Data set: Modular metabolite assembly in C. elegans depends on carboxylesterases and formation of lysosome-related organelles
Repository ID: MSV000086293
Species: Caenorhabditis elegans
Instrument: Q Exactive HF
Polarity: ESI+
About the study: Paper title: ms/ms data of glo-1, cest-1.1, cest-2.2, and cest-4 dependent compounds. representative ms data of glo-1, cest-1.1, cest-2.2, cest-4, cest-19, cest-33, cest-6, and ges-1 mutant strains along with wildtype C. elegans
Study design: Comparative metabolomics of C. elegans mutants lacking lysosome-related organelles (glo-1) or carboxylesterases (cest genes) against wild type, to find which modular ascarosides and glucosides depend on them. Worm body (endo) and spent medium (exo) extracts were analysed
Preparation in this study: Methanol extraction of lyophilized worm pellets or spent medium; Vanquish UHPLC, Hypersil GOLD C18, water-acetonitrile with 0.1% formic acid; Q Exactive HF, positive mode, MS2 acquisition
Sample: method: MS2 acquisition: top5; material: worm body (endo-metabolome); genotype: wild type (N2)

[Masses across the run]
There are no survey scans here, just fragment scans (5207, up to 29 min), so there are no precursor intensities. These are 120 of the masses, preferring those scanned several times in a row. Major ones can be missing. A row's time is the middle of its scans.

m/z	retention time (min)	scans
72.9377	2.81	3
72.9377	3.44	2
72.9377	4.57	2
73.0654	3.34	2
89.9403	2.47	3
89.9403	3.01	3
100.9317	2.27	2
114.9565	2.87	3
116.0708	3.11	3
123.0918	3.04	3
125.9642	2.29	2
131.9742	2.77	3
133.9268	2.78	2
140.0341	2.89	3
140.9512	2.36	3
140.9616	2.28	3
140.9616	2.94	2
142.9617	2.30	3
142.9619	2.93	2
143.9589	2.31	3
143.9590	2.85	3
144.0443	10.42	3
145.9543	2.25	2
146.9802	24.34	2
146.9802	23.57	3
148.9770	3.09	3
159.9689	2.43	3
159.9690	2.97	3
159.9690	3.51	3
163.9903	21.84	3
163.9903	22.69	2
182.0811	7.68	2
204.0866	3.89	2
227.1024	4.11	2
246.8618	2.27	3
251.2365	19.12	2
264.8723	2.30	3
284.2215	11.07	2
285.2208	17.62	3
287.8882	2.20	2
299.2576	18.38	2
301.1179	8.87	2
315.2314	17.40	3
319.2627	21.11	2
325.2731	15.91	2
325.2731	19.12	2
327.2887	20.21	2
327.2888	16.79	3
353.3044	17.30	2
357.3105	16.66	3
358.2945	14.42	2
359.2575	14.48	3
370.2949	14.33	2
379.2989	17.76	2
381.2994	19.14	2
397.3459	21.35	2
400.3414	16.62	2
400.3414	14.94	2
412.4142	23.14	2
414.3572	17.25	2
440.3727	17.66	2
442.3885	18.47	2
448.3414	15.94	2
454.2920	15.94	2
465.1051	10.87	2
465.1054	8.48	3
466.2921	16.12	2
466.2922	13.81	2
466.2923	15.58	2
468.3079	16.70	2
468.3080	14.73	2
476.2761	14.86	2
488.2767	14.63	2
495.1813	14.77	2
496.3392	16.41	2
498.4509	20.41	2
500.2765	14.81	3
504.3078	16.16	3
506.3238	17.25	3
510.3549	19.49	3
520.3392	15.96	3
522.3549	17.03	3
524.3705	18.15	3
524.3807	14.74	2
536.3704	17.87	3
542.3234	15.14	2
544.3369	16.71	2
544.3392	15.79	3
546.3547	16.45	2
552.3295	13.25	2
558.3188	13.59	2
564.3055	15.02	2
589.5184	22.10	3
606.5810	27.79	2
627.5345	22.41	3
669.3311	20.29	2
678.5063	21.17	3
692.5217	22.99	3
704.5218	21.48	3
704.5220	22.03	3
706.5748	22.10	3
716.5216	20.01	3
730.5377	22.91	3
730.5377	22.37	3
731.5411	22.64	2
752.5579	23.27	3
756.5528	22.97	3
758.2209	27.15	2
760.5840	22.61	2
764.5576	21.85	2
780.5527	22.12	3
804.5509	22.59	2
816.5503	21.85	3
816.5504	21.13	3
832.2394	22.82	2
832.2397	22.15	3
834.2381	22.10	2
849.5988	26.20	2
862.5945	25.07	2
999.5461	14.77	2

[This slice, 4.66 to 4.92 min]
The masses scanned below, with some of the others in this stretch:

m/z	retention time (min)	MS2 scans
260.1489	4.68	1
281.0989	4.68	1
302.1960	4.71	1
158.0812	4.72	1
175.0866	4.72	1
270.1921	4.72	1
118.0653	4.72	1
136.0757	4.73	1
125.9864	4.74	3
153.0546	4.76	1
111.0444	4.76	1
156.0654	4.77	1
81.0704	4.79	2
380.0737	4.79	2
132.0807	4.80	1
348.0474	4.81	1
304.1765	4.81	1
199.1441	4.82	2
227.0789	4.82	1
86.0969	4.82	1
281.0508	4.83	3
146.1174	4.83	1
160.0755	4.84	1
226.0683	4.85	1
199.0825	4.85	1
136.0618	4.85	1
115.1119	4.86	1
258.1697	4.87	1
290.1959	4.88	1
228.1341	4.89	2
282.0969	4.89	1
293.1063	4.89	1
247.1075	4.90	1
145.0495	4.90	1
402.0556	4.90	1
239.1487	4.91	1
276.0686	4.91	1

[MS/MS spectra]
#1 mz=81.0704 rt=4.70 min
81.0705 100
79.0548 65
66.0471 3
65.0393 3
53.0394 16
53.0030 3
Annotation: Precursor loses C2H4 to 53.0394. By mass alone: 79.0548 C6H7+, 65.0393 C5H5+. Formula: undetermined. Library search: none.

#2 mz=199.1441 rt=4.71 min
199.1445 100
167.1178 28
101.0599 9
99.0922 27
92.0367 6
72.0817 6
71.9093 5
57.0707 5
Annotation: Ion formula C10H19N2O2+; adduct and structure open. (p = 1.00).
Fragment ions: 57.0707 = C4H9+ | 72.0817 = C4H10N+ | 92.0367 = C5H4N2+• | 99.0922 = C5H11N2+ | 101.0599 = C5H9O2+ (C5H10N2 lost) | 167.1178 = C9H15N2O+ (CH4O lost) | 199.1445 = C10H19N2O2+ precursor

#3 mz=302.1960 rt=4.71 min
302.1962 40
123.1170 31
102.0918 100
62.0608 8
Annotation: [M+H]+ of C15H27NO5; a weak lead is CC1(C)CC(OC(=O)CCC(=O)O)CC(C)(C)N1CCO or something close to it. (p = 0.52).
Fragment ions: 62.0608 = C2H8NO+ | 102.0918 = C5H12NO+ | 123.1170 = C9H15+ | 302.1962 = C15H28NO5+ precursor
Candidates for C15H27NO5 [M+H]+, with the chance of each: CC1(C)CC(OC(=O)CCC(=O)O)CC(C)(C)N1CCO 0.44 | CC1(C)CC(O)CC(C)(C)N1CCOC(=O)CCC(=O)O 0.05 | CCON1C(C)(C)CC(OC(=O)CCC(=O)O)CC1(C)C 0.04 | CC(O)N1C(C)(C)CC(OC(=O)CCC(=O)O)CC1(C)C 0.03 | other 0.44

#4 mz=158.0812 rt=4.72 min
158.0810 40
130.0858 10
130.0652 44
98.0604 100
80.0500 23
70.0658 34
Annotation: Likely formula C7H11NO3 ([M+H]+, ion C7H12NO3+). (p = 0.90).
Fragment ions: 70.0658 = C4H8N+ (C3H4O3 lost) | 80.0500 = C5H6N+ (C2H6O3 lost) | 98.0604 = C5H8NO+ (C2H4O2 lost) | 130.0858 = C6H12NO2+ (CO lost) | 158.0810 = C7H12NO3+ precursor

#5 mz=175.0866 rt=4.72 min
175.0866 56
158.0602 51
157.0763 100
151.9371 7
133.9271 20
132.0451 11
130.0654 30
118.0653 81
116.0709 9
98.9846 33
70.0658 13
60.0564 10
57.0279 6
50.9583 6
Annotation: [M+H]+ of C10H10N2O; best candidate, uncertain: 2-amino-1-(1H-indol-3-yl)ethanone, NCC(=O)c1c[nH]c2ccccc12. (p = 0.65).
Fragment ions: 70.0658 = C4H8N+ | 118.0653 = C8H8N+ (C2H3NO lost) | 130.0654 = C9H8N+ (CH3NO lost) | 132.0451 = C8H6NO+ (C2H5N lost) | 157.0763 = C10H9N2+ (H2O lost) | 158.0602 = C10H8NO+ (NH3 lost) | 175.0866 = C10H11N2O+ precursor
Candidates for C10H10N2O [M+H]+, with the chance of each: 2-amino-1-(1H-indol-3-yl)ethanone, NCC(=O)c1c[nH]c2ccccc12 0.65 | other 0.35

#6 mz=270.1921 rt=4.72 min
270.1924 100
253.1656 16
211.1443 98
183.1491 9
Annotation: [M+H]+ of C12H23N5O2; a weak lead is cyclo(L-Leu-Arg), CC(C)CC1NC(=O)C(CCCNC(=N)N)NC1=O or something close to it. (p = 0.51). Likely class: Carboxylic acids and derivatives.
Fragment ions: 183.1491 = C10H19N2O+ (C2H5N3O lost) | 211.1443 = C11H19N2O2+ (CH5N3 lost) | 270.1924 = C12H24N5O2+ precursor
Candidates for C12H23N5O2 [M+H]+, with the chance of each: cyclo(L-Leu-Arg), CC(C)CC1NC(=O)C(CCCNC(=N)N)NC1=O 0.36 | CCC(C)C1NC(=O)C(CCCNC(=N)N)NC1=O (in silico) 0.08 | other 0.56

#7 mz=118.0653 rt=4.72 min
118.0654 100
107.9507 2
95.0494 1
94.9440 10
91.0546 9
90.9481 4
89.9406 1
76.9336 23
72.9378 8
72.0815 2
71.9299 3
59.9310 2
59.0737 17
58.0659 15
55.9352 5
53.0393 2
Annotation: Ion formula C8H8N+; adduct and structure open. Possibly formed in the source.

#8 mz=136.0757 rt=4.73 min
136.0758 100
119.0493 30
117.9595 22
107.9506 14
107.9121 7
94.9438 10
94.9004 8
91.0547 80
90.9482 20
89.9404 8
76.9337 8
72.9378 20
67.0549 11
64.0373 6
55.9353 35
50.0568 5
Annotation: Ion formula C8H10NO+; adduct and structure open.

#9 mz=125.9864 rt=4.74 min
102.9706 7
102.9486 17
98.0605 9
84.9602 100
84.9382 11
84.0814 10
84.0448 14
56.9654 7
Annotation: Formula: undetermined. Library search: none.

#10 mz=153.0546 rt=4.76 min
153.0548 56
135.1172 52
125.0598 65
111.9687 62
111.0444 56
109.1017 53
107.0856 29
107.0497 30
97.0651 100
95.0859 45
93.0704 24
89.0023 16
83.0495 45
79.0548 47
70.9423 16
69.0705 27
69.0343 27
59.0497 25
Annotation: Likely formula C8H8O3 ([M+H]+, ion C8H9O3+). (p = 0.90).
Fragment ions: 69.0343 = C4H5O+ (C4H4O2 lost) | 69.0705 = C5H9+ (C3O3 lost) | 79.0548 = C6H7+ (C2H2O3 lost) | 83.0495 = C5H7O+ (C3H2O2 lost) | 97.0651 = C6H9O+ (C2O2 lost) | 107.0497 = C7H7O+ (CH2O2 lost) | 111.0444 = C6H7O2+ (C2H2O lost) | 125.0598 = C7H9O2+ (CO lost) | 153.0548 = C8H9O3+ precursor
Candidates for C8H8O3 [M+H]+, with the chance of each: Tetrahydrophthalic anhydride, O=C1OC(=O)C2CC=CCC12 0.10 | other 0.90

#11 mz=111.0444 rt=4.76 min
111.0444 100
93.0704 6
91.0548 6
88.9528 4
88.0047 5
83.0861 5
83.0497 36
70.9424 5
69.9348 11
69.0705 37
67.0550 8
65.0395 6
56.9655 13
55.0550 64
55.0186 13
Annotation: Likely formula C6H6O2 ([M+H]+, ion C6H7O2+). (p = 0.74).
Fragment ions: 55.0186 = C3H3O+ (C3H4O lost) | 55.0550 = C4H7+ (C2O2 lost) | 65.0395 = C5H5+ (CH2O2 lost) | 67.0550 = C5H7+ (CO2 lost) | 83.0497 = C5H7O+ (CO lost) | 111.0444 = C6H7O2+ precursor
Candidates for C6H6O2 [M+H]+, with the chance of each: Hydroquinone, Oc1ccc(O)cc1 0.04 | Catechol, Oc1ccccc1O 0.04 | Resorcinol, Oc1cccc(O)c1 0.04 | other 0.88

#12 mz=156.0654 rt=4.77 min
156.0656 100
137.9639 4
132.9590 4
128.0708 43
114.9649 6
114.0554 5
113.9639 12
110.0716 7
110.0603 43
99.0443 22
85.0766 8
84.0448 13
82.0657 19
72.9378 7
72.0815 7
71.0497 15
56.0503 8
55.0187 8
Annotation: Likely formula C7H9NO3 ([M+H]+, ion C7H10NO3+). (p = 0.86). Likely class: Carboxylic acids and derivatives.
Fragment ions: 55.0187 = C3H3O+ | 56.0503 = C3H6N+ | 71.0497 = C4H7O+ (C3H3NO2 lost) | 72.0815 = C4H10N+ (C3O3 lost) | 82.0657 = C5H8N+ (C2H2O3 lost) | 84.0448 = C4H6NO+ (C3H4O2 lost) | 99.0443 = C5H7O2+ (C2H3NO lost) | 110.0603 = C6H8NO+ (CH2O2 lost) | 114.0554 = C5H8NO2+ (C2H2O lost) | 128.0708 = C6H10NO2+ (CO lost) | 156.0656 = C7H10NO3+ precursor
Candidates for C7H9NO3 [M+H]+, with the chance of each: allomethadione, C=CCN1C(=O)OC(C)C1=O 0.31 | 6-ethenyl-3-methylmorpholine-2,5-dione, C=CC1OC(=O)C(C)NC1=O 0.17 | 6-ethylidene-3-methylmorpholine-2,5-dione, CC=C1OC(=O)C(C)NC1=O 0.10 | other 0.42

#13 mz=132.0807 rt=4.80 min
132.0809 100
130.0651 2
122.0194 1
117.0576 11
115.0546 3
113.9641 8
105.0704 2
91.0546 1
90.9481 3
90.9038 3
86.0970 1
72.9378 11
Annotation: Ion formula C9H10N+; adduct and structure open. Possibly formed in the source.

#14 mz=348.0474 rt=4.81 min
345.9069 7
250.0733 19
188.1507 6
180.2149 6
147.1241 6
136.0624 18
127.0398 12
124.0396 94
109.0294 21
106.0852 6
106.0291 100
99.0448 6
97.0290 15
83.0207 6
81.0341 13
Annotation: Ion formula C12H15NO9P+; adduct and structure open. (p = 0.96).
Fragment ions: 81.0341 = C5H5O+ | 97.0290 = C5H5O2+ | 99.0448 = C5H7O2+ | 106.0291 = C6H4NO+ | 109.0294 = C6H5O2+ | 124.0396 = C6H6NO2+ | 127.0398 = C6H7O3+

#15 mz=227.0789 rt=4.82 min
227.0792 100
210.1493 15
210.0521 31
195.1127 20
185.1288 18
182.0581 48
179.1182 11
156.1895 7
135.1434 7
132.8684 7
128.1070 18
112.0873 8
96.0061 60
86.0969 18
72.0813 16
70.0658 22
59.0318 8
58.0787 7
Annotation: Likely formula C11H12N2O2 ([M+Na]+, ion C11H12N2NaO2+).

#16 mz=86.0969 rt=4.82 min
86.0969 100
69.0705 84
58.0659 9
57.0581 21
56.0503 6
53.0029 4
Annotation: Precursor loses NH3 to 69.0705, C2H4 to 58.0659. By mass alone: 69.0705 C5H9+. Formula: undetermined. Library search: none.

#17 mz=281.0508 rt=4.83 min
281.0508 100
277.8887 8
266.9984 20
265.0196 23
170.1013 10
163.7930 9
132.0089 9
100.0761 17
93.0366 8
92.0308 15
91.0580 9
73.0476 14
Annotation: Reads as siloxane background ion. A better scan would help confirm this. (p = 0.93)

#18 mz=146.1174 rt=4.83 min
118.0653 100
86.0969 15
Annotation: Ion formula C7H16NO2+; adduct and structure open. Some main peaks are unassigned, so the spectrum may be mixed.

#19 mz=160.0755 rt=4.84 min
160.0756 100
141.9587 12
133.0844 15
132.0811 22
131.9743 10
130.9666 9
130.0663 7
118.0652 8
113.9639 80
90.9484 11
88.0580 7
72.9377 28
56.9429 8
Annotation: [M+H]+ of C10H9NO, probably Indole-3-acetaldehyde, O=CCc1c[nH]c2ccccc12.

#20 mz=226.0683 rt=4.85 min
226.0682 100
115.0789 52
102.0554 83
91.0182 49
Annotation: Ion formula C8H13NNaO5+; adduct and structure open. This ion alone may not settle the call. (p = 0.97).
Fragment ions: 102.0554 = C4H8NO2+ | 226.0682 = C8H13NNaO5+ precursor

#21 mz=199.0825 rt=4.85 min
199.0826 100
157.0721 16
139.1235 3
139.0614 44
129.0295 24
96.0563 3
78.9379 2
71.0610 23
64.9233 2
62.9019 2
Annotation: Likely formula C7H10N4O3 ([M+H]+, ion C7H11N4O3+). (p = 0.85). Likely class: Organonitrogen compounds.
Fragment ions: 71.0610 = C3H7N2+ | 96.0563 = C4H6N3+ | 129.0295 = C4H5N2O3+ (C3H6N2 lost) | 139.0614 = C5H7N4O+ (C2H4O2 lost) | 157.0721 = C5H9N4O2+ (C2H2O lost) | 199.0826 = C7H11N4O3+ precursor
Candidates for C7H10N4O3 [M+H]+, with the chance of each: COC(=O)c1nc(N(C)C)nc(=O)[nH]1 (in silico) 0.20 | other 0.80

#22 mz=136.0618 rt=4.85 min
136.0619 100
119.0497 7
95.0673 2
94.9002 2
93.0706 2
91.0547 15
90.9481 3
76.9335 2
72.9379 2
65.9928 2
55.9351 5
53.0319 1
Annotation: Tentative composition C5H6N5+.

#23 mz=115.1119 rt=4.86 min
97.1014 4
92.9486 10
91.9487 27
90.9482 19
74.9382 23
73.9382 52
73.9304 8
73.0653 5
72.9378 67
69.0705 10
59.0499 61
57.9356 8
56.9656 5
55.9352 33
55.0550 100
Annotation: Likely formula C7H14O ([M+H]+, ion C7H15O+). Some main peaks are unassigned, so the spectrum may be mixed.

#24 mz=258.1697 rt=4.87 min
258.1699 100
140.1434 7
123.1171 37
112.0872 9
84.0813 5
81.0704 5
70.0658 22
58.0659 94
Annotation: Likely formula C13H23NO4 ([M+H]+, ion C13H24NO4+). (p = 0.94).
Fragment ions: 58.0659 = C3H8N+ | 70.0658 = C4H8N+ | 81.0704 = C6H9+ | 84.0813 = C5H10N+ | 123.1171 = C9H15+ | 140.1434 = C9H18N+ | 258.1699 = C13H24NO4+ precursor
Candidates for C13H23NO4 [M+H]+, with the chance of each: 4-oxo-4-(2,2,6,6-tetramethylpiperidin-4-yl)oxybutanoic acid, CC1(C)CC(OC(=O)CCC(=O)O)CC(C)(C)N1 0.37 | COC(=O)CC(=O)OC1CC(C)(C)NC(C)(C)C1 0.03 | other 0.60

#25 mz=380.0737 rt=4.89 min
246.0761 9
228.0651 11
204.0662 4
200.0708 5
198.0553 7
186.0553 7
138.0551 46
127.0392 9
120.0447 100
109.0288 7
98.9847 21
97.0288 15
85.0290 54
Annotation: By mass alone: 138.0551 C7H8NO2+, 127.0392 C6H7O3+, 109.0288 C6H5O2+, 97.0288 C5H5O2+, 85.0290 C4H5O2+. Ranked ion formulas (unconfirmed): C18H15NNaO7+, score 0.36; C15H19KNO8+, score 0.15. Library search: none.

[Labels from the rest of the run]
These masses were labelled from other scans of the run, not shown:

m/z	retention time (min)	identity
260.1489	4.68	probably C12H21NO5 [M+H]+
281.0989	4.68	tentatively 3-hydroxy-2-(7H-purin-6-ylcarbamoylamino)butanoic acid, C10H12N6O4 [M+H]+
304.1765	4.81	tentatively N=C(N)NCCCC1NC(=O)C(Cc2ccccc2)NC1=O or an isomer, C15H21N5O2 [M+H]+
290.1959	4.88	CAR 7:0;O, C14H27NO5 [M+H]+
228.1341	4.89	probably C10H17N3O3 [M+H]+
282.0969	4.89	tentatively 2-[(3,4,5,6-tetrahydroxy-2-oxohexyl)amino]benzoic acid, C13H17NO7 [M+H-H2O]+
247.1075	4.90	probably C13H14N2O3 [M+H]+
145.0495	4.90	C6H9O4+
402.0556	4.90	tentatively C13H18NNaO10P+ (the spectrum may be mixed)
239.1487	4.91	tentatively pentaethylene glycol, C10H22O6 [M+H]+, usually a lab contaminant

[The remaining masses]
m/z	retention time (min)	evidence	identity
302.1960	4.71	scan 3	tentatively CC1(C)CC(OC(=O)CCC(=O)O)CC(C)(C)N1CCO or an isomer, C15H27NO5 [M+H]+, usually a lab contaminant
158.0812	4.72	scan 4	probably C7H11NO3 [M+H]+
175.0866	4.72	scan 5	tentatively 2-amino-1-(1H-indol-3-yl)ethanone, C10H10N2O [M+H]+
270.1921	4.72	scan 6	tentatively cyclo(L-Leu-Arg) or an isomer, C12H23N5O2 [M+H]+
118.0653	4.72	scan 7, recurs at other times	probably C8H8N+ (perhaps background, or a peak's tail)
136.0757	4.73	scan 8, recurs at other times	probably C8H10NO+ (perhaps background, or a peak's tail)
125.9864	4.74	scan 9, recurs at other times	no label (perhaps background, or a peak's tail)
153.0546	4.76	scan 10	probably C8H8O3 [M+H]+
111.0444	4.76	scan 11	probably C6H6O2 [M+H]+
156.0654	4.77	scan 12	probably C7H9NO3 [M+H]+
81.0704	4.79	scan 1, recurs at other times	no label (perhaps background, or a peak's tail)
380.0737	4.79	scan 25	no label
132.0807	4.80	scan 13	probably C9H10N+
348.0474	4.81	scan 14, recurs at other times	C12H15NO9P+ (perhaps background, or a peak's tail)
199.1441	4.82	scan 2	C10H19N2O2+
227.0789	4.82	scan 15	probably C11H12N2O2 [M+Na]+
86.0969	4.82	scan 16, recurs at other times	no label (perhaps background, or a peak's tail)
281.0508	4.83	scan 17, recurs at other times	probably a siloxane background ion (perhaps background, or a peak's tail)
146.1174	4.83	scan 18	probably C7H16NO2+ (the spectrum may be mixed)
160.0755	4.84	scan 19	likely Indole-3-acetaldehyde, C10H9NO [M+H]+
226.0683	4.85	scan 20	probably C8H13NNaO5+
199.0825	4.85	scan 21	probably C7H10N4O3 [M+H]+
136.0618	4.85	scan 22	tentatively C5H6N5+
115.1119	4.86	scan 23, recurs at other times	probably C7H14O [M+H]+ (the spectrum may be mixed) (perhaps background, or a peak's tail)
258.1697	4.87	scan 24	probably C13H23NO4 [M+H]+
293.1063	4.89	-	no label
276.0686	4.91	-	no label